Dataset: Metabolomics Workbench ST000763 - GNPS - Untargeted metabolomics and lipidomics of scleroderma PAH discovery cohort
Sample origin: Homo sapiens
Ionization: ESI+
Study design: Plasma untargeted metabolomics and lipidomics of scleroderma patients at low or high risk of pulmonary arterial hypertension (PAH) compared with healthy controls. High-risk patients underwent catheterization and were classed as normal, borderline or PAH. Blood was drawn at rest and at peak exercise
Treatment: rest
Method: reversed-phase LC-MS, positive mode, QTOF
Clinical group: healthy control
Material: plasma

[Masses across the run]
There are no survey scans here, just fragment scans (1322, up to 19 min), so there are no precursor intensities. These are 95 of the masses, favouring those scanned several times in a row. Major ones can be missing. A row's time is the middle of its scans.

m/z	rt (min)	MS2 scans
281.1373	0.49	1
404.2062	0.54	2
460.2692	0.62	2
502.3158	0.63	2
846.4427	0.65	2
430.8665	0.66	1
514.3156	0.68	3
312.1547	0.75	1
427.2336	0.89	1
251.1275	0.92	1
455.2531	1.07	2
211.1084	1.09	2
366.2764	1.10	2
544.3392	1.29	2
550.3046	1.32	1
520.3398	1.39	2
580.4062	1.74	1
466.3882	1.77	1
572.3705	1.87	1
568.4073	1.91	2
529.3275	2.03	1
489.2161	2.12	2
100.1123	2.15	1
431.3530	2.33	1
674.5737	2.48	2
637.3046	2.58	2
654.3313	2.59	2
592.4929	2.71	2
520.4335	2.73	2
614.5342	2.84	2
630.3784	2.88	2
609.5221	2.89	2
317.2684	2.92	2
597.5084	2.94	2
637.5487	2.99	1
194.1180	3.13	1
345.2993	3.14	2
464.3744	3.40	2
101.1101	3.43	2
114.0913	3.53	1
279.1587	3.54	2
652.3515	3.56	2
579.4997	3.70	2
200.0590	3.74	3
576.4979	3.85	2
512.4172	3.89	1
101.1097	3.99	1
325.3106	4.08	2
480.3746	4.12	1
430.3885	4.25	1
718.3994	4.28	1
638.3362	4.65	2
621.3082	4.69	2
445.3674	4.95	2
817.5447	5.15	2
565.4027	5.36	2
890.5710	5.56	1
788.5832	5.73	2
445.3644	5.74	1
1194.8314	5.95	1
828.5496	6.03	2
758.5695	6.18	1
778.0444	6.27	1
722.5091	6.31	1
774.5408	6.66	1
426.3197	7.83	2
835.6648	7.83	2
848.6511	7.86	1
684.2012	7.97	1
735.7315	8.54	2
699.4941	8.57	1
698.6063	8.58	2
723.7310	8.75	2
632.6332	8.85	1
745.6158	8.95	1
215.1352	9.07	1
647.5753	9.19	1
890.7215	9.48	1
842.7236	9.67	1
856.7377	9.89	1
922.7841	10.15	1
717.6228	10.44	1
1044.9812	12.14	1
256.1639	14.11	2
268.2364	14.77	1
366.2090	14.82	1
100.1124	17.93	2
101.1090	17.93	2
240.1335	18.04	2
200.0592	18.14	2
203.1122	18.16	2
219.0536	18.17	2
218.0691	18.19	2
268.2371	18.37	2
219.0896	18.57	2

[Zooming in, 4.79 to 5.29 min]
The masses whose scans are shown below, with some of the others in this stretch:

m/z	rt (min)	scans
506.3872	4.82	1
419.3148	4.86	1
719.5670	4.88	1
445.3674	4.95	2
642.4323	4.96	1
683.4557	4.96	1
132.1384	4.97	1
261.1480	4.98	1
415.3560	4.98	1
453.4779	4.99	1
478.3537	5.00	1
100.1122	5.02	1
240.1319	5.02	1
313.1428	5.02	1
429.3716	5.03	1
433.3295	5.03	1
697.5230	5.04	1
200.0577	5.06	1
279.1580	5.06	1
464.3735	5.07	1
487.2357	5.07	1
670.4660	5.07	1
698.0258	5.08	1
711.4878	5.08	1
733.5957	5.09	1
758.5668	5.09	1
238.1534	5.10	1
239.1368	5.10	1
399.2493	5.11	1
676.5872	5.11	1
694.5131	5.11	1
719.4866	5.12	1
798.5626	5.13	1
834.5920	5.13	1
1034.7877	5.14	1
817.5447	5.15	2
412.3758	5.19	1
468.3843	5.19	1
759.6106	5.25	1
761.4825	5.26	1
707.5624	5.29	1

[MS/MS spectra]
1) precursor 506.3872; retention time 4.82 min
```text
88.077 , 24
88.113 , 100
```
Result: Formula candidates: C27H56NO5S+, score 0.36; C30H52NO5+, score 0.09. Small ions: 88.113 C5H14N+, 88.077 C4H10NO+.

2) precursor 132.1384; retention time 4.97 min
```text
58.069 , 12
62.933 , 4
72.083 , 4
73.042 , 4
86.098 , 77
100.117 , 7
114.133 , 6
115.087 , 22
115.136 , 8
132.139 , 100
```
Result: Formula candidates: C7H18NO+, score 0.16. Mass differences fit C2H6O to 86.098. Small ions: 86.098 C5H12N+. Possible markers: 86.098 (leucine or isoleucine immonium).

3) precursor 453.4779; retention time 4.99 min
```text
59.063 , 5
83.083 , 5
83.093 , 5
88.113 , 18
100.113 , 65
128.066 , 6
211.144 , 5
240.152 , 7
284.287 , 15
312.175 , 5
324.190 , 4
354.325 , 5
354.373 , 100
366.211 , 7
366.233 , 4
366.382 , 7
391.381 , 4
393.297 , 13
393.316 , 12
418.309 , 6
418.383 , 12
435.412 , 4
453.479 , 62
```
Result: Formula candidates: C29H61N2O+, score 0.17. Small ions: 100.113 C6H14N+, 88.113 C5H14N+.

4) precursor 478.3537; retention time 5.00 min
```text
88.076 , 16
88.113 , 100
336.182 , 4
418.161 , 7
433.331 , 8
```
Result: Formula candidates: C28H48NO5+, score 0.59. If right, neutral C28H47NO5, [M+H]+. Assuming C28H48NO5+: fragment formulas: 433.331 C27H45O4+, 336.182 C18H26NO5+, 88.113 C5H14N+, 88.076 C4H10NO+.

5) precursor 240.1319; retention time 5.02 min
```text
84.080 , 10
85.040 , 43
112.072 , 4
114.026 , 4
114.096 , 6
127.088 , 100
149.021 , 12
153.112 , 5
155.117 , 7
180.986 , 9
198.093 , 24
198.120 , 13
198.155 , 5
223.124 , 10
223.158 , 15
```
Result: Small ions: 127.088 C6H11N2O+, 85.040 C3H5N2O+, 84.080 C5H10N+.

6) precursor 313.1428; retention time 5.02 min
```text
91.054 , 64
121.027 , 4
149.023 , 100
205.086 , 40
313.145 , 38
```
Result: Likely Benzyl butyl phthalate, CCCCOC(=O)c1ccccc1C(=O)OCc1ccccc1 or a close isomer (C19H20O4, [M+H]+). (p = 0.81). Likely class: Benzene and substituted derivatives.
Peak formulas, by exact mass:
313.145 = C19H21O4+ (precursor)
205.086 = C12H13O3+
149.023 = C8H5O3+
91.054 = C7H7+
Structure candidates for C19H20O4 [M+H]+, most likely first:
Benzyl butyl phthalate, CCCCOC(=O)c1ccccc1C(=O)OCc1ccccc1 0.45
something else 0.55

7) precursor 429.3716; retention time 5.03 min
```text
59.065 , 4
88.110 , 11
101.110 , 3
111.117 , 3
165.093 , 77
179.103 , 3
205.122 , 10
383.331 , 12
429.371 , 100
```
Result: Composition C29H49O2+; not identified further. This scan alone may not settle the call.

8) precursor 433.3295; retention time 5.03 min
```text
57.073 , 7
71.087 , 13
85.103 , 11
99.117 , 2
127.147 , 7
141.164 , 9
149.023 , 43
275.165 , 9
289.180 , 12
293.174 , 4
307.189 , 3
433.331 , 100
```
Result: Likely formula C27H44O4 ([M+H]+, ion C27H45O4+). (p = 1.00). Likely class: Benzene and substituted derivatives.
Peak formulas, by exact mass:
433.331 = C27H45O4+ (precursor)
307.189 = C18H27O4+
293.174 = C17H25O4+
289.180 = C18H25O3+
275.165 = C17H23O3+
149.023 = C8H5O3+
141.164 = C10H21+
127.147 = C9H19+
99.117 = C7H15+
71.087 = C5H11+

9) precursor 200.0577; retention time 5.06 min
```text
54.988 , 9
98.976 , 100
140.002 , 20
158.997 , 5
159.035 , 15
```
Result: Likely calcium adduct ion: CaC7H14NO3+. (p = 0.58)

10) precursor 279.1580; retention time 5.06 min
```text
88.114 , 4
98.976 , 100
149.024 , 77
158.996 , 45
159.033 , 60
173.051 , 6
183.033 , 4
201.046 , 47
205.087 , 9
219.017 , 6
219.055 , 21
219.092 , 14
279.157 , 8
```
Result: Likely calcium adduct ion: CaC10H27N2O4+. (p = 0.73)

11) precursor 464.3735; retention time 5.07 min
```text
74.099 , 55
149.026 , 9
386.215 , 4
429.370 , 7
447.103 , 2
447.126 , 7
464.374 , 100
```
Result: Ion formula probably C28H50NO4+. This scan alone may not settle the call.

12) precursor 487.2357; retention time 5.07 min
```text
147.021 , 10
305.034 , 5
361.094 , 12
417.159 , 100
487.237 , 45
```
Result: Likely formula C24H40O6P2 ([M+H]+, ion C24H41O6P2+). (p = 0.78).
Peak formulas, by exact mass:
487.237 = C24H41O6P2+ (precursor)
417.159 = C19H31O6P2+
361.094 = C15H23O6P2+
305.034 = C11H15O6P2+
147.021 = C5H8O3P+
Structure candidates for C24H40O6P2 [M+H]+, most likely first:
CC(C)(C)COP1OCC2(CO1)COP(Oc1ccc(C(C)(C)C)cc1C(C)(C)C)OC2 (in silico) 0.20
something else 0.80

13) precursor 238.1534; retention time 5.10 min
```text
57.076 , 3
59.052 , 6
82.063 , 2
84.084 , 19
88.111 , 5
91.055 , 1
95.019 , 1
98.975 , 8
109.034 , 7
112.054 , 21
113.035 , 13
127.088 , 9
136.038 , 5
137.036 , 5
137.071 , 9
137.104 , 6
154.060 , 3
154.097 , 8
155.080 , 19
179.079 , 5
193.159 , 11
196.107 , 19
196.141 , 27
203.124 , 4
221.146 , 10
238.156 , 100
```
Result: Ion formula probably C12H20N3O2+. This scan alone may not settle the call.

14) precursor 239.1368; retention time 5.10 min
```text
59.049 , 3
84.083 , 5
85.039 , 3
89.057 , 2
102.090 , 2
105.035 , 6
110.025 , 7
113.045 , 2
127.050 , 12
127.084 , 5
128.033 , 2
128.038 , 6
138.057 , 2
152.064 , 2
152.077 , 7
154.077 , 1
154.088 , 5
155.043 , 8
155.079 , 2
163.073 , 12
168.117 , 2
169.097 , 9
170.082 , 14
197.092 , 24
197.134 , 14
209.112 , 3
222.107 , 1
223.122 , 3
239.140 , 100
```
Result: Mass differences fit C3H6 to 197.092. Small ions: 85.039 C3H5N2O+, 59.049 C3H7O+.

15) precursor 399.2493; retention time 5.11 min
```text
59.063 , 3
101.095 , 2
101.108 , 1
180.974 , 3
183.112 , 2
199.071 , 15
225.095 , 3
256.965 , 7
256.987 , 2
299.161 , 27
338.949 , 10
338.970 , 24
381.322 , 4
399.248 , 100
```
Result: Likely Tri(butoxyethyl)phosphate, CCCCOCCOP(=O)(OCCOCCCC)OCCOCCCC or a close isomer (C18H39O7P, [M+H]+).

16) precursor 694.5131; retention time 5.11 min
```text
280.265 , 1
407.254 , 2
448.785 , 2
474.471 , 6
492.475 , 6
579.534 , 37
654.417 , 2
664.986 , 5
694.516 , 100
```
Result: Formula candidates: C40H73NO6P+, score 0.28.

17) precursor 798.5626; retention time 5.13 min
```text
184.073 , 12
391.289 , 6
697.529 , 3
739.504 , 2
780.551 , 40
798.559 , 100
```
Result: Likely formula C44H80NO9P ([M+H]+, ion C44H81NO9P+). (p = 0.89). Likely class: Glycerophospholipids.
Peak formulas, by exact mass:
798.559 = C44H81NO9P+ (precursor)
780.551 = C44H79NO8P+
184.073 = C5H15NO4P+

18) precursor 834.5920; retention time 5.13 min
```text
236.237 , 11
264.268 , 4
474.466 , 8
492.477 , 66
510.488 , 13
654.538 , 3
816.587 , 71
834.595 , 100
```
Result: A weak lead: Hex2Cer 32:1;O2, C44H83NO13, [M+H]+. (p = 0.57).
Peak formulas, by exact mass:
834.595 = C44H84NO13+ (precursor)
816.587 = C44H82NO12+
510.488 = C32H64NO3+
492.477 = C32H62NO2+
474.466 = C32H60NO+
264.268 = C18H34N+
236.237 = C16H30N+

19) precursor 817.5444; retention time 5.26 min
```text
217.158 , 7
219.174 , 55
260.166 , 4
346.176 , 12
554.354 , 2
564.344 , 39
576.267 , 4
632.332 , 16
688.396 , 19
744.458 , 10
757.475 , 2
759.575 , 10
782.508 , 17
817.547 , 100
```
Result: Likely formula C48H69N3O7 ([M+NH4]+, ion C48H73N4O7+). (p = 0.74). Likely class: Benzene and substituted derivatives.
Peak formulas, by exact mass:
817.547 = C48H73N4O7+ (precursor)
782.508 = C48H68N3O6+
757.475 = C46H65N2O7+
744.458 = C44H62N3O7+
688.396 = C40H54N3O7+
632.332 = C36H46N3O7+
576.267 = C32H38N3O7+
564.344 = C33H46N3O5+
346.176 = C18H24N3O4+
260.166 = C16H22NO2+
219.174 = C15H23O+
217.158 = C15H21O+
Structure candidates for C48H69N3O7 [M+NH4]+, most likely first:
CC(C)(C)c1cc(Cn2c(=O)n(Cc3cc(C(C)(C)C)c(O)c(C(C)(C)C)c3)c(=O)n(C(O)c3cc(C(C)(C)C)c(O)c(C(C)(C)C)c3)c2=O)cc(C(C)(C)C)c1O (in silico) 0.12
CC(C)(C)c1cc(Cn2c(=O)n(Cc3cc(C(C)(C)C)c(O)c(C(C)(C)C)c3)c(=O)n(Cc3cc(C(C)(C)C)c(O)c(C(C)(C)CO)c3)c2=O)cc(C(C)(C)C)c1O (in silico) 0.04
something else 0.84

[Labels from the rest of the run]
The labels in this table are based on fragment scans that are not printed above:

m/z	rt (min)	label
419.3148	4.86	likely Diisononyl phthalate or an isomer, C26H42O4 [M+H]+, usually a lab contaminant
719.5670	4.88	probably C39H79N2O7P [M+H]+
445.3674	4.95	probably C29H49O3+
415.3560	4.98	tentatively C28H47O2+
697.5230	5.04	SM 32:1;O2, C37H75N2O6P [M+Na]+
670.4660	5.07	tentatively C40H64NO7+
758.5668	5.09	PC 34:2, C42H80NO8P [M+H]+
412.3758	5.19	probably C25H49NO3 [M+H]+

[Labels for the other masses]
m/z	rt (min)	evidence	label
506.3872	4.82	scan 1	unknown
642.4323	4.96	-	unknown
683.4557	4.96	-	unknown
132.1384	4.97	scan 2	unknown
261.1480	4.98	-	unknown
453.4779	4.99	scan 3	unknown
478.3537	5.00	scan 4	unknown
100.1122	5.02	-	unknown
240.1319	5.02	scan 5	unknown
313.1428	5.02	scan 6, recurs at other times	likely Benzyl butyl phthalate or an isomer, C19H20O4 [M+H]+, usually a lab contaminant (perhaps background, or a peak's tail)
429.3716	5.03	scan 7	probably C29H49O2+
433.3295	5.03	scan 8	probably C27H44O4 [M+H]+
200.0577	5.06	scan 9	probably a calcium adduct ion
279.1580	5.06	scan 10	probably a calcium adduct ion
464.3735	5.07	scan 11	tentatively C28H50NO4+
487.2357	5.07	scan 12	probably C24H40O6P2 [M+H]+
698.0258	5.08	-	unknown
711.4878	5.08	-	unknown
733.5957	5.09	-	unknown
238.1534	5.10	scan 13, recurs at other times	tentatively C12H20N3O2+ (perhaps background, or a peak's tail)
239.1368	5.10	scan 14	unknown
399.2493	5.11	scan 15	likely Tri(butoxyethyl)phosphate or an isomer, C18H39O7P [M+H]+, usually a lab contaminant
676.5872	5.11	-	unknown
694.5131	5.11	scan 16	unknown
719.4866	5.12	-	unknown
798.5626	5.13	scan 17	probably C44H80NO9P [M+H]+
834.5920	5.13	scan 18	tentatively Hex2Cer 32:1;O2, C44H83NO13 [M+H]+
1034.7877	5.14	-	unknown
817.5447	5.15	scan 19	probably C48H69N3O7 [M+NH4]+
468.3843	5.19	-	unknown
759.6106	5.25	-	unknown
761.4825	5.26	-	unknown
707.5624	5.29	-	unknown